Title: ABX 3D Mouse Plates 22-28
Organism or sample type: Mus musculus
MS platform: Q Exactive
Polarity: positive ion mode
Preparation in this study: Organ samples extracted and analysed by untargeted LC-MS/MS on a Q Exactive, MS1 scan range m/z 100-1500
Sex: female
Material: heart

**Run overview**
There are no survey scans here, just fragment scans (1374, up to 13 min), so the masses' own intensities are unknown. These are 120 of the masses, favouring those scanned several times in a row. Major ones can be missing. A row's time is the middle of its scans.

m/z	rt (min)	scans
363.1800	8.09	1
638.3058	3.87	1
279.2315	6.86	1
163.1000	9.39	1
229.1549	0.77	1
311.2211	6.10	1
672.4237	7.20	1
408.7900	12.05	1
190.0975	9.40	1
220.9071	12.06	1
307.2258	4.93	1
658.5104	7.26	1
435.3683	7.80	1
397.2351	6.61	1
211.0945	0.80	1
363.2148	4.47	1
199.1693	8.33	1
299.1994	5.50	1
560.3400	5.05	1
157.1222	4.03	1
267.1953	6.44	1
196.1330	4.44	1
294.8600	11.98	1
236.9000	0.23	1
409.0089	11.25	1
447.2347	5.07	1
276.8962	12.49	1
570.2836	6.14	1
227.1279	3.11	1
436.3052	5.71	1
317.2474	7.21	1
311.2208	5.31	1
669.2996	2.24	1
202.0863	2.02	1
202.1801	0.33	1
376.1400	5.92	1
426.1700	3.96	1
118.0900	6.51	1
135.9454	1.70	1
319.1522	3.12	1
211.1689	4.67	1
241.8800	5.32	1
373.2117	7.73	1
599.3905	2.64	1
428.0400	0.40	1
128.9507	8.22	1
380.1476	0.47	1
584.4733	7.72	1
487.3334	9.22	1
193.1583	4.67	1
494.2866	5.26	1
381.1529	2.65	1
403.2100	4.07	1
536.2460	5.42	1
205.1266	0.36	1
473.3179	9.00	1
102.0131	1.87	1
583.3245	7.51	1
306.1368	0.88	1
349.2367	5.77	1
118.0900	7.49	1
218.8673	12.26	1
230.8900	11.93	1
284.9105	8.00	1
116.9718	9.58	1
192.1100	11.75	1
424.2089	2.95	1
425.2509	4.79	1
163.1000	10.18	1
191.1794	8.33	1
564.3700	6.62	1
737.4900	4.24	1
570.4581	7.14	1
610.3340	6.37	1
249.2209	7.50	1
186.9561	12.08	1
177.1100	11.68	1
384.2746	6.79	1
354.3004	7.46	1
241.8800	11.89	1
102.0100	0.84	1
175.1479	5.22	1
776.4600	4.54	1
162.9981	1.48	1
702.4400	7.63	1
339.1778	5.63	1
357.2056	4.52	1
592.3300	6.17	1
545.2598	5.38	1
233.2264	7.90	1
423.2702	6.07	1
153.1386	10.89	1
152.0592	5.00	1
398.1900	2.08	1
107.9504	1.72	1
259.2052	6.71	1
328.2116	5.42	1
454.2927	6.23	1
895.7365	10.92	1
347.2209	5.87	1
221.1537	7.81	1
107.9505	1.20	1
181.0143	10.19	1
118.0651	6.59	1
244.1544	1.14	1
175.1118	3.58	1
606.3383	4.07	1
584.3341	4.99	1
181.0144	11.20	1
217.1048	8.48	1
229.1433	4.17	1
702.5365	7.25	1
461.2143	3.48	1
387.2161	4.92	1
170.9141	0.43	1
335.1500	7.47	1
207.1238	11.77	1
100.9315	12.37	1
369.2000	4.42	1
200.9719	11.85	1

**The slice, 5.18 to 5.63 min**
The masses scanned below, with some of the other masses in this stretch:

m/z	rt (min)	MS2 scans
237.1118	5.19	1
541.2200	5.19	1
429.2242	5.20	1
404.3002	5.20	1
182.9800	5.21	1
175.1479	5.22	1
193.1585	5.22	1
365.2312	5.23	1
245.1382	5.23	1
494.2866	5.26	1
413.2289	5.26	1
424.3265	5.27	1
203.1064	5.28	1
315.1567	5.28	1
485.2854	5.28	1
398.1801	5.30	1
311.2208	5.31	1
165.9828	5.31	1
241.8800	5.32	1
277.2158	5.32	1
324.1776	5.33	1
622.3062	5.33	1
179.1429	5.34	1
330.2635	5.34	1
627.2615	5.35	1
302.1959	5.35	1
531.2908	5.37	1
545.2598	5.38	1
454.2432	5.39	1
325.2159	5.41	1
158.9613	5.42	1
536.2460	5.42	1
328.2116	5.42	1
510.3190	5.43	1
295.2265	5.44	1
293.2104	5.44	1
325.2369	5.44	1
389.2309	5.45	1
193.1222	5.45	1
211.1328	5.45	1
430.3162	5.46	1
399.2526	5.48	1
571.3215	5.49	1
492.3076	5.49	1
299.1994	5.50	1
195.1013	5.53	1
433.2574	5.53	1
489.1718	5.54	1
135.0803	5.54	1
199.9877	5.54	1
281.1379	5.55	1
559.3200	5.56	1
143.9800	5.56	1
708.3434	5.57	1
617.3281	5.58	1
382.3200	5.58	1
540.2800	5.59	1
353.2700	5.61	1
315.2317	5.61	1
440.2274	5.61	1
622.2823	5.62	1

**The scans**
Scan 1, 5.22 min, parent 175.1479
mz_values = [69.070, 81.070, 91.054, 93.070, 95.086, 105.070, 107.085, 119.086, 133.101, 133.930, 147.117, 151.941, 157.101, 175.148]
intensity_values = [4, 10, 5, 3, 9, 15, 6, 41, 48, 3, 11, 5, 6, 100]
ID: The ion is C13H19+. Confidence 1.00.
Assigned peaks:
- m/z 69.070 C5H9+
- m/z 81.070 C6H9+
- m/z 91.054 C7H7+
- m/z 93.070 C7H9+
- m/z 95.086 C7H11+
- m/z 105.070 C8H9+
- m/z 107.085 C8H11+
- m/z 119.086 C9H11+
- m/z 133.101 C10H13+
- m/z 147.117 C11H15+
- m/z 175.148 C13H19+ (precursor)
Possible structures for C13H20O [M+H-H2O]+ (probability):
- 2,5,5-trimethyl-1,3,6,7-tetrahydronaphthalen-2-ol, CC1(O)CC=C2C(=CCCC2(C)C)C1, p=0.12
- CC1=CC2=CC(O)CC(C)(C)C2CC1 (in silico), p=0.03
- other, p=0.85

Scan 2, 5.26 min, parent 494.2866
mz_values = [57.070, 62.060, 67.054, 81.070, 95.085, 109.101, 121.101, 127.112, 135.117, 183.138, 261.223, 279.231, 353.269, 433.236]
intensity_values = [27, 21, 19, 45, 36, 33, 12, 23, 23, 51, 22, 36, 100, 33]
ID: The ion is C23H45NO8P+. Confidence 0.99.
Assigned peaks:
- m/z 57.070 C4H9+
- m/z 62.060 C2H8NO+
- m/z 67.054 C5H7+
- m/z 81.070 C6H9+
- m/z 95.085 C7H11+
- m/z 109.101 C8H13+
- m/z 121.101 C9H13+
- m/z 127.112 C8H15O+
- m/z 135.117 C10H15+
- m/z 183.138 C11H19O2+
- m/z 279.231 C18H31O2+
- m/z 353.269 C21H37O4+
- m/z 433.236 C21H38O7P+

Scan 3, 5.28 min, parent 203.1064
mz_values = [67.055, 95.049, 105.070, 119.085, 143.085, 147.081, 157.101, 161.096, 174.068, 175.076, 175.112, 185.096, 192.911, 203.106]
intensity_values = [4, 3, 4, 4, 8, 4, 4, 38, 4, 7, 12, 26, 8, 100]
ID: The ion is C13H15O2+. Confidence 1.00.
Assigned peaks:
- m/z 67.055 C5H7+
- m/z 95.049 C6H7O+
- m/z 105.070 C8H9+
- m/z 119.085 C9H11+
- m/z 143.085 C11H11+
- m/z 147.081 C10H11O+
- m/z 157.101 C12H13+
- m/z 161.096 C11H13O+
- m/z 175.076 C11H11O2+
- m/z 175.112 C12H15O+
- m/z 185.096 C13H13O+
- m/z 203.106 C13H15O2+ (precursor)

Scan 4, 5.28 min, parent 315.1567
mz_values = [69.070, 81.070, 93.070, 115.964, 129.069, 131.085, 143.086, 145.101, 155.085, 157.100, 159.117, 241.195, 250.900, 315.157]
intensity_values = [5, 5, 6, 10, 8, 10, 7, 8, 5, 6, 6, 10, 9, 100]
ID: Best ion formula, uncertain: C17H24NaO4+. Confidence 0.65.
Assigned peaks:
- m/z 69.070 C5H9+
- m/z 81.070 C6H9+
- m/z 93.070 C7H9+
- m/z 129.069 C10H9+
- m/z 131.085 C10H11+
- m/z 143.086 C11H11+
- m/z 145.101 C11H13+
- m/z 155.085 C12H11+
- m/z 157.100 C12H13+
- m/z 159.117 C12H15+
- m/z 315.157 C17H24NaO4+ (precursor)

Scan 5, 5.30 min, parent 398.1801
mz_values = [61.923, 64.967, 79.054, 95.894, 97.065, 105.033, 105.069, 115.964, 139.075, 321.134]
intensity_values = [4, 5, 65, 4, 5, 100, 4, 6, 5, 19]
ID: Best ion formula, uncertain: C19H28NO8+. Confidence 0.55.
Assigned peaks:
- m/z 79.054 C6H7+
- m/z 97.065 C6H9O+
- m/z 105.033 C7H5O+
- m/z 105.069 C8H9+
- m/z 139.075 C8H11O2+
- m/z 321.134 C17H21O6+

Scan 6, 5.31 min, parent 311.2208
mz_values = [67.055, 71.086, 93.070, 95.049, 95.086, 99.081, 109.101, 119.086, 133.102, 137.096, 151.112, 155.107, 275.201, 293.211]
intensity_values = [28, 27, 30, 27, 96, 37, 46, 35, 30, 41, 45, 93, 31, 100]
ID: The ion is C18H31O4+. Confidence 1.00.
Assigned peaks:
- m/z 67.055 C5H7+
- m/z 71.086 C5H11+
- m/z 93.070 C7H9+
- m/z 95.049 C6H7O+
- m/z 95.086 C7H11+
- m/z 99.081 C6H11O+
- m/z 109.101 C8H13+
- m/z 119.086 C9H11+
- m/z 133.102 C10H13+
- m/z 137.096 C9H13O+
- m/z 151.112 C10H15O+
- m/z 155.107 C9H15O2+
- m/z 275.201 C18H27O2+
- m/z 293.211 C18H29O3+

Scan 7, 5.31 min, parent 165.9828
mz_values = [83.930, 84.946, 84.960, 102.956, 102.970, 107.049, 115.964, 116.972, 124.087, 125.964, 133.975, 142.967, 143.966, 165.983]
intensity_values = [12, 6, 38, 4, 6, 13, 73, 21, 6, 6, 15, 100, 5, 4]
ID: Likely inorganic or metal-containing ion. Confidence 0.80.

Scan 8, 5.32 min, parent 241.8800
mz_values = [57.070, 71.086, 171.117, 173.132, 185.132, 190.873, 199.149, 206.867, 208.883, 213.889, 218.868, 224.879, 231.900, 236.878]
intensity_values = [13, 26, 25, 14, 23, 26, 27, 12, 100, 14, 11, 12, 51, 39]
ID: Likely inorganic or metal-containing ion. Confidence 0.80.

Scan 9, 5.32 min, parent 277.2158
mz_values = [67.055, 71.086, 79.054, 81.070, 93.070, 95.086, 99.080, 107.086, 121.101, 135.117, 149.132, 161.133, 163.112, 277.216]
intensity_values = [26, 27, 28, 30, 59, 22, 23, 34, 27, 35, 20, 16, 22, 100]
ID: The ion is C18H29O2+. Confidence 1.00.
Assigned peaks:
- m/z 67.055 C5H7+
- m/z 71.086 C5H11+
- m/z 79.054 C6H7+
- m/z 81.070 C6H9+
- m/z 93.070 C7H9+
- m/z 95.086 C7H11+
- m/z 99.080 C6H11O+
- m/z 107.086 C8H11+
- m/z 121.101 C9H13+
- m/z 135.117 C10H15+
- m/z 149.132 C11H17+
- m/z 161.133 C12H17+
- m/z 163.112 C11H15O+
- m/z 277.216 C18H29O2+ (precursor)

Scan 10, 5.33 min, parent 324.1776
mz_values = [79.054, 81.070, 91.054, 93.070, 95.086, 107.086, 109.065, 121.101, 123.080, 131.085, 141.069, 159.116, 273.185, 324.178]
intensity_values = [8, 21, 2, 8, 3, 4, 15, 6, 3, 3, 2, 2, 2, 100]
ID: Likely formula C15H27NO5 ([M+Na]+, ion C15H27NNaO5+). This ion alone may not settle the call. Confidence 0.81.
Assigned peaks:
- m/z 79.054 C6H7+
- m/z 81.070 C6H9+
- m/z 91.054 C7H7+
- m/z 93.070 C7H9+
- m/z 95.086 C7H11+
- m/z 107.086 C8H11+
- m/z 109.065 C7H9O+
- m/z 121.101 C9H13+
- m/z 123.080 C8H11O+
- m/z 131.085 C10H11+
- m/z 141.069 C11H9+
- m/z 159.116 C12H15+
- m/z 324.178 C15H27NNaO5+ (precursor)

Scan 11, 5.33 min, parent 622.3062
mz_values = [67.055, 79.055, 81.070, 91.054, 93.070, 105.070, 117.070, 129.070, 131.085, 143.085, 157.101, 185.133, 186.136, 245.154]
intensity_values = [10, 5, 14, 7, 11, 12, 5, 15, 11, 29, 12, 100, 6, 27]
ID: Best ion formula, uncertain: C28H48NO14+. Confidence 0.76.
Assigned peaks:
- m/z 67.055 C5H7+
- m/z 79.055 C6H7+
- m/z 81.070 C6H9+
- m/z 91.054 C7H7+
- m/z 93.070 C7H9+
- m/z 105.070 C8H9+
- m/z 117.070 C9H9+
- m/z 129.070 C10H9+
- m/z 131.085 C10H11+
- m/z 143.085 C11H11+
- m/z 157.101 C12H13+
- m/z 185.133 C14H17+
- m/z 245.154 C16H21O2+
Possible structures for C28H44O14 [M+NH4]+ (probability):
- C=C(C(=O)OC)C1CCC2(C)C(OC3OC(CO)C(O)C(O)C3O)CCC(=C)C2C1OC1OC(CO)C(O)C(O)C1O (in silico), p=0.07
- C=C(C(=O)OC)C1CCC2(C)C(OC3OC(CO)C(OC4OC(CO)C(O)C(O)C4O)C(O)C3O)CCC(=C)C2C1O (in silico), p=0.03
- other, p=0.90

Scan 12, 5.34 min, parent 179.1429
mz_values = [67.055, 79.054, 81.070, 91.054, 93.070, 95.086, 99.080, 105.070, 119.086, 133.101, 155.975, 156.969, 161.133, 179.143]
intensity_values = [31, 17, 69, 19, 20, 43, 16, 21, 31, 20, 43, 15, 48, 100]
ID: The ion is C12H19O+. Confidence 0.99.
Assigned peaks:
- m/z 67.055 C5H7+
- m/z 79.054 C6H7+
- m/z 81.070 C6H9+
- m/z 91.054 C7H7+
- m/z 93.070 C7H9+
- m/z 95.086 C7H11+
- m/z 99.080 C6H11O+
- m/z 105.070 C8H9+
- m/z 119.086 C9H11+
- m/z 133.101 C10H13+
- m/z 161.133 C12H17+
- m/z 179.143 C12H19O+ (precursor)

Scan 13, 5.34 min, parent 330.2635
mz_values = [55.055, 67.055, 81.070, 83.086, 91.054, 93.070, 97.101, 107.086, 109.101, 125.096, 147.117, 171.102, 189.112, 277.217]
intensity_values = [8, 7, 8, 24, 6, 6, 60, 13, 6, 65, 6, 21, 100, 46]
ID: Likely formula C18H32O4 ([M+NH4]+, ion C18H36NO4+). Confidence 0.73. Class: Fatty Acyls.
Assigned peaks:
- m/z 55.055 C4H7+
- m/z 67.055 C5H7+
- m/z 81.070 C6H9+
- m/z 83.086 C6H11+
- m/z 91.054 C7H7+
- m/z 93.070 C7H9+
- m/z 97.101 C7H13+
- m/z 107.086 C8H11+
- m/z 109.101 C8H13+
- m/z 125.096 C8H13O+
- m/z 147.117 C11H15+
- m/z 171.102 C9H15O3+
- m/z 189.112 C9H17O4+
- m/z 277.217 C18H29O2+
Possible structures for C18H32O4 [M+NH4]+ (probability):
- 9-[(Z)-non-2-enoxy]-9-oxononanoic acid, CCCCCCC=CCOC(=O)CCCCCCCC(=O)O, p=0.49
- other, p=0.51

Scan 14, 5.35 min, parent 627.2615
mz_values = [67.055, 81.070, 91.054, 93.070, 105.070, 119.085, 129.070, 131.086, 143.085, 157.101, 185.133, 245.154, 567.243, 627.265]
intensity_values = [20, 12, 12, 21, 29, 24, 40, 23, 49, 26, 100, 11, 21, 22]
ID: Best ion formula, uncertain: C28H44NaO14+. This ion alone may not settle the call. Confidence 0.75.
Assigned peaks:
- m/z 67.055 C5H7+
- m/z 81.070 C6H9+
- m/z 91.054 C7H7+
- m/z 93.070 C7H9+
- m/z 105.070 C8H9+
- m/z 119.085 C9H11+
- m/z 129.070 C10H9+
- m/z 131.086 C10H11+
- m/z 143.085 C11H11+
- m/z 157.101 C12H13+
- m/z 185.133 C14H17+
- m/z 245.154 C16H21O2+
- m/z 627.265 C28H44NaO14+ (precursor)

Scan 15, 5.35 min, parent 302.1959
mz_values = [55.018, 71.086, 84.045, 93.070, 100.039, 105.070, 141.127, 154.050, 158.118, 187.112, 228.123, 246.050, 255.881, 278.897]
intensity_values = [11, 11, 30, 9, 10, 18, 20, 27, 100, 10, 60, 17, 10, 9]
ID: Elutes with scan 10, and the two masses fit one molecule, C15H27NO5, as [M+Na]+ there and [M+H]+ here. That would make the ion C15H28NO5+.
Assigned peaks:
- m/z 55.018 C3H3O+
- m/z 71.086 C5H11+
- m/z 84.045 C4H6NO+
- m/z 93.070 C7H9+
- m/z 100.039 C4H6NO2+
- m/z 105.070 C8H9+
- m/z 141.127 C9H17O+
- m/z 154.050 C7H8NO3+
- m/z 158.118 C8H16NO2+
- m/z 187.112 C13H15O+
- m/z 228.123 C11H18NO4+

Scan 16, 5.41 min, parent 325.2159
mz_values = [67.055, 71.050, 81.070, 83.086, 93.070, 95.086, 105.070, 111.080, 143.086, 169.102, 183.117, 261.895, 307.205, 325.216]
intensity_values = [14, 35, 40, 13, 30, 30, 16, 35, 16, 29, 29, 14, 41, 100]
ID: The ion is C22H29O2+. Confidence 1.00.
Assigned peaks:
- m/z 67.055 C5H7+
- m/z 71.050 C4H7O+
- m/z 81.070 C6H9+
- m/z 83.086 C6H11+
- m/z 93.070 C7H9+
- m/z 95.086 C7H11+
- m/z 105.070 C8H9+
- m/z 111.080 C7H11O+
- m/z 143.086 C11H11+
- m/z 169.102 C13H13+
- m/z 183.117 C14H15+
- m/z 307.205 C22H27O+
- m/z 325.216 C22H29O2+ (precursor)

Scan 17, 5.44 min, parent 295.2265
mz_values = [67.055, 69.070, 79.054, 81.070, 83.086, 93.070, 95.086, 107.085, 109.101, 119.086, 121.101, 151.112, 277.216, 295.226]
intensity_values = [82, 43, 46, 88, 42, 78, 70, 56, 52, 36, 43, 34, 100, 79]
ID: The ion is C18H31O3+. Confidence 1.00.
Assigned peaks:
- m/z 67.055 C5H7+
- m/z 69.070 C5H9+
- m/z 79.054 C6H7+
- m/z 81.070 C6H9+
- m/z 83.086 C6H11+
- m/z 93.070 C7H9+
- m/z 95.086 C7H11+
- m/z 107.085 C8H11+
- m/z 109.101 C8H13+
- m/z 119.086 C9H11+
- m/z 121.101 C9H13+
- m/z 151.112 C10H15O+
- m/z 277.216 C18H29O2+
- m/z 295.226 C18H31O3+ (precursor)

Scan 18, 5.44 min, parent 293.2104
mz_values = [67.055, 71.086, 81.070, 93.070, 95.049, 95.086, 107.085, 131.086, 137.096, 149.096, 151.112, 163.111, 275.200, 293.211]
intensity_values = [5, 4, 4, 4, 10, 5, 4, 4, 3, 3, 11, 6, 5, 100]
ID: The ion is C18H29O3+. May be an in-source fragment. Confidence 1.00.
Assigned peaks:
- m/z 67.055 C5H7+
- m/z 71.086 C5H11+
- m/z 81.070 C6H9+
- m/z 93.070 C7H9+
- m/z 95.049 C6H7O+
- m/z 95.086 C7H11+
- m/z 107.085 C8H11+
- m/z 131.086 C10H11+
- m/z 137.096 C9H13O+
- m/z 149.096 C10H13O+
- m/z 151.112 C10H15O+
- m/z 163.111 C11H15O+
- m/z 275.200 C18H27O2+
- m/z 293.211 C18H29O3+ (precursor)

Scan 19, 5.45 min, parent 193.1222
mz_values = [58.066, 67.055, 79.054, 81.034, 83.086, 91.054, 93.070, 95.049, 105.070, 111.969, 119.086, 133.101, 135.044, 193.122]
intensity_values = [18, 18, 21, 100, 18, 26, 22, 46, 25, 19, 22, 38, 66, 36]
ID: The ion is C12H17O2+. Confidence 0.98.
Assigned peaks:
- m/z 67.055 C5H7+
- m/z 79.054 C6H7+
- m/z 81.034 C5H5O+
- m/z 83.086 C6H11+
- m/z 91.054 C7H7+
- m/z 93.070 C7H9+
- m/z 95.049 C6H7O+
- m/z 105.070 C8H9+
- m/z 119.086 C9H11+
- m/z 133.101 C10H13+
- m/z 135.044 C8H7O2+
- m/z 193.122 C12H17O2+ (precursor)

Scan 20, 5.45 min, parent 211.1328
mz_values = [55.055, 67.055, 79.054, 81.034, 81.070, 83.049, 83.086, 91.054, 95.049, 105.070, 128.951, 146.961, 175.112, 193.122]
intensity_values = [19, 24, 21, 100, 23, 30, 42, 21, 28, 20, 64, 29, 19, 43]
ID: Likely formula C12H18O3 ([M+H]+, ion C12H19O3+). Confidence 0.93.
Assigned peaks:
- m/z 55.055 C4H7+
- m/z 67.055 C5H7+
- m/z 79.054 C6H7+
- m/z 81.034 C5H5O+
- m/z 81.070 C6H9+
- m/z 83.049 C5H7O+
- m/z 83.086 C6H11+
- m/z 91.054 C7H7+
- m/z 95.049 C6H7O+
- m/z 105.070 C8H9+
- m/z 175.112 C12H15O+
- m/z 193.122 C12H17O2+
Possible structures for C12H18O3 [M+H]+ (probability):
- 2-furan-octanoic acid, O=C(O)CCCCCCCc1ccco1, p=0.38
- other, p=0.62

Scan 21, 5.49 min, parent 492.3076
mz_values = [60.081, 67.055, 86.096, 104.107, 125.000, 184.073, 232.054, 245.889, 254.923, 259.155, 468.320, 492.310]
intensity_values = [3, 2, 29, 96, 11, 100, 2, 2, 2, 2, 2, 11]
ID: Lipid: LPC 16:2 (C24H46NO7P, [M+H]+). The chain is known only by its carbons and double bonds.
Assigned peaks:
- m/z 86.096 C5H12N+
- m/z 104.107 C5H14NO+
- m/z 125.000 C2H6O4P+
- m/z 184.073 C5H15NO4P+
- m/z 492.310 C24H47NO7P+ (precursor)

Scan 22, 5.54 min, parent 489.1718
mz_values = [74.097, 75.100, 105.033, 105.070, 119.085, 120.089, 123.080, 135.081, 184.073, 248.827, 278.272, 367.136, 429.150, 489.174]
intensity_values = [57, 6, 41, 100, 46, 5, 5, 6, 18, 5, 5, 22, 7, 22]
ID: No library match. Candidate ion formulas, none certain: C20H29N2O12+ 0.65. If right, neutral C20H28N2O12, [M+H]+. Under C20H29N2O12+: assigned ions: 429.150 C18H25N2O10+, 367.136 C13H23N2O10+, 135.081 C9H11O+, 123.080 C8H11O+, 119.085 C9H11+, 105.070 C8H9+, 105.033 C7H5O+, 74.097 C4H12N+.

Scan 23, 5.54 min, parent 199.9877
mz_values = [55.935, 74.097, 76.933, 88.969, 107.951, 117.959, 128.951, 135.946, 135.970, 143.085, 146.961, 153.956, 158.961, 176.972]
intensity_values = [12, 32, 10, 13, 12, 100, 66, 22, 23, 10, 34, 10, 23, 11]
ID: Likely inorganic or metal-containing ion. Confidence 0.80.

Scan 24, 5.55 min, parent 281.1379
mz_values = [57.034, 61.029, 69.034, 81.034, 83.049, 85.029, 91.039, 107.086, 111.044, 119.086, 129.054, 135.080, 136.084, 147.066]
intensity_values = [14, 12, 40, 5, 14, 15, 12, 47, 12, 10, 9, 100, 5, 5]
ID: The ion is C15H21O5+. Confidence 1.00.
Assigned peaks:
- m/z 57.034 C3H5O+
- m/z 61.029 C2H5O2+
- m/z 69.034 C4H5O+
- m/z 81.034 C5H5O+
- m/z 83.049 C5H7O+
- m/z 85.029 C4H5O2+
- m/z 91.039 C3H7O3+
- m/z 107.086 C8H11+
- m/z 111.044 C6H7O2+
- m/z 119.086 C9H11+
- m/z 129.054 C6H9O3+
- m/z 135.080 C9H11O+
- m/z 147.066 C6H11O4+
Possible structures for C15H22O6 [M+H-H2O]+ (probability):
- Cc1ccc(C2OC(CO)C(O)C(C(O)CO)O2)cc1C, p=0.27
- Cc1ccc(C2OCC(O)C(C(O)C(O)CO)O2)cc1C, p=0.09
- Cc1ccc(C2OCC(O)C(C(O)C(O)CO)O2)c(C)c1, p=0.07
- other, p=0.57

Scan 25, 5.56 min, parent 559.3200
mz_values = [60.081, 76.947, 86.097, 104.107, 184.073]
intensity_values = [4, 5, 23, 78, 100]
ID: Best ion formula, uncertain: C26H50NNaO8P+. What was isolated is the M+1 isotope of that ion. Confidence 0.84.

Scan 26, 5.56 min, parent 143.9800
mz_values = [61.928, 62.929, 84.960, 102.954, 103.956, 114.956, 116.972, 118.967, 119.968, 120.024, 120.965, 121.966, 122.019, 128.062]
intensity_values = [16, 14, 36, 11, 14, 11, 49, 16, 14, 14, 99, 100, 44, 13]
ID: Likely inorganic or metal-containing ion. Confidence 0.80.

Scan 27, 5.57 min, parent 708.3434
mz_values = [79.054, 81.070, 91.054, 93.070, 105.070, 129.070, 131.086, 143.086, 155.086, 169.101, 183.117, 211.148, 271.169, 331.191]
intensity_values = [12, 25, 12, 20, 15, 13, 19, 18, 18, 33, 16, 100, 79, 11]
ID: Likely formula C32H50O16 ([M+NH4]+, ion C32H54NO16+). Confidence 0.84.
Assigned peaks:
- m/z 79.054 C6H7+
- m/z 81.070 C6H9+
- m/z 91.054 C7H7+
- m/z 93.070 C7H9+
- m/z 105.070 C8H9+
- m/z 129.070 C10H9+
- m/z 131.086 C10H11+
- m/z 143.086 C11H11+
- m/z 155.086 C12H11+
- m/z 169.101 C13H13+
- m/z 183.117 C14H15+
- m/z 211.148 C16H19+
- m/z 271.169 C18H23O2+
- m/z 331.191 C20H27O4+

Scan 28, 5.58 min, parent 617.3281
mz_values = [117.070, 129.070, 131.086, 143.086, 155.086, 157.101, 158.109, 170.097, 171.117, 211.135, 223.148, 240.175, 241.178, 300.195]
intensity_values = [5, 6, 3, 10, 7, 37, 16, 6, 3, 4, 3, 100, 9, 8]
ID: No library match. Candidate ion formulas, none certain: C29H49N2O12+ 0.19. Low-mass fragments fit 170.097 C12H12N+, 157.101 C12H13+, 155.086 C12H11+, 143.086 C11H11+, 129.070 C10H9+, 117.070 C9H9+.

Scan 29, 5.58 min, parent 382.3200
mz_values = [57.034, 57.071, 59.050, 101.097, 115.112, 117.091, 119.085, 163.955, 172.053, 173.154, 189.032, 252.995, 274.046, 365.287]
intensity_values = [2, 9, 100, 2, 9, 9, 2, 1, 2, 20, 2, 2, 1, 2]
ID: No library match. Formula: undetermined. Low-mass fragments fit 173.154 C10H21O2+, 117.091 C6H13O2+, 115.112 C7H15O+, 59.050 C3H7O+, 57.071 C4H9+.

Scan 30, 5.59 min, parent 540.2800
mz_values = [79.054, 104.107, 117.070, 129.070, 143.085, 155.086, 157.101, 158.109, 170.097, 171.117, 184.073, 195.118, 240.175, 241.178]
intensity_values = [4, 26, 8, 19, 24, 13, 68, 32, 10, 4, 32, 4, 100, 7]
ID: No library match. Candidate ion formulas, none certain: C27H42NO10+ 0.78. Under C27H42NO10+: assigned product ions: 240.175 C17H22N+, 195.118 C15H15+, 170.097 C12H12N+, 157.101 C12H13+, 155.086 C12H11+, 143.085 C11H11+, 129.070 C10H9+, 117.070 C9H9+.

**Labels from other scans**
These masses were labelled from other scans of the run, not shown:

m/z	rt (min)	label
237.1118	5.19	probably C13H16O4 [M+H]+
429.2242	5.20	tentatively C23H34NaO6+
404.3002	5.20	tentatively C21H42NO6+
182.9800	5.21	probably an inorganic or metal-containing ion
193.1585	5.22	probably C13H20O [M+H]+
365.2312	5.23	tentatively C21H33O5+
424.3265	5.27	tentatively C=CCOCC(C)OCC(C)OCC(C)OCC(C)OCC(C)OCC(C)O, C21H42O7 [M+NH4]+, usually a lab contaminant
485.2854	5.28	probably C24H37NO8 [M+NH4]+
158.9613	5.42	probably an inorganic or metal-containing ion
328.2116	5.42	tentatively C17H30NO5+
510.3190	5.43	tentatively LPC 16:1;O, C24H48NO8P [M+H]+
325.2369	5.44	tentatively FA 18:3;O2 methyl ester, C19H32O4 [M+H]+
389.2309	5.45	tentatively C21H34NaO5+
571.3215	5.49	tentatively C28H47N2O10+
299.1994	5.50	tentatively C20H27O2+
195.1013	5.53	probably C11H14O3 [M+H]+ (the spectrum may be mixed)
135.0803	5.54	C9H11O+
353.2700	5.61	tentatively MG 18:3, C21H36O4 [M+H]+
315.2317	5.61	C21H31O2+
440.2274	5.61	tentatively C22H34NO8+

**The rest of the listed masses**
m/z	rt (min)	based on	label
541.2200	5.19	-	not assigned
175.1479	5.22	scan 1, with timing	probably [M+H-H2O]+ of the molecule that gives 193.1585 (C13H20O)
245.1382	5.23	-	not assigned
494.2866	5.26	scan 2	C23H45NO8P+
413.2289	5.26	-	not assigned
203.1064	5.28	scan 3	C13H15O2+
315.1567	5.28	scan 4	tentatively C17H24NaO4+
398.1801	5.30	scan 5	tentatively C19H28NO8+
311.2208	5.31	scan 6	C18H31O4+
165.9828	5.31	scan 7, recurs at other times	probably an inorganic or metal-containing ion (perhaps background, or a peak's tail)
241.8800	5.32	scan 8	probably an inorganic or metal-containing ion
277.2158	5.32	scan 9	C18H29O2+
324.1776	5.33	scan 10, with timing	probably [M+Na]+ of the molecule that gives 302.1959 (C15H27NO5)
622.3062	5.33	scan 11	tentatively C28H48NO14+
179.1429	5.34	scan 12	C12H19O+
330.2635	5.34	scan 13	probably C18H32O4 [M+NH4]+
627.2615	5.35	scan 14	tentatively C28H44NaO14+
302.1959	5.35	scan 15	probably C15H27NO5 [M+H]+
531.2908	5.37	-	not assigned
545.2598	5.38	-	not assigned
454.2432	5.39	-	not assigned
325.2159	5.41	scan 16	C22H29O2+
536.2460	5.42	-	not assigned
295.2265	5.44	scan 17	C18H31O3+
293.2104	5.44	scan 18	C18H29O3+
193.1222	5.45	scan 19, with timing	probably [M+H-H2O]+ of the molecule that gives 211.1328 (C12H18O3)
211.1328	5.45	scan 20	probably C12H18O3 [M+H]+
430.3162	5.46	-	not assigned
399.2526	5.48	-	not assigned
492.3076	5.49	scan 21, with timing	LPC 16:2, C24H46NO7P [M+H]+, though it may just be [M+H-H2O]+ of the molecule that gives 510.3190 (tentatively LPC 16:1;O)
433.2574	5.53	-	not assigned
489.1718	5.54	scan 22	not assigned
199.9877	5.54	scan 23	probably an inorganic or metal-containing ion
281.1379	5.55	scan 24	C15H21O5+
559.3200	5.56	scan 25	perhaps an isotope peak of C26H50NNaO8P+
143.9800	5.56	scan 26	probably an inorganic or metal-containing ion
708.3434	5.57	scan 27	probably C32H50O16 [M+NH4]+
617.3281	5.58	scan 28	not assigned
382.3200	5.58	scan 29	not assigned
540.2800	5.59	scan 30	not assigned
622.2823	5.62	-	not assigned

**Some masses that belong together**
- At 5.22 min, 2 masses probably come from one molecule, C13H20O: 193.1585 [M+H]+ and 175.1479 [M+H-H2O]+.
- At 5.35 min, 2 masses probably come from one molecule, C15H27NO5: 302.1959 [M+H]+ and 324.1776 [M+Na]+.
- At 5.45 min, 2 masses probably come from one molecule, C12H18O3: 211.1328 [M+H]+ and 193.1222 [M+H-H2O]+.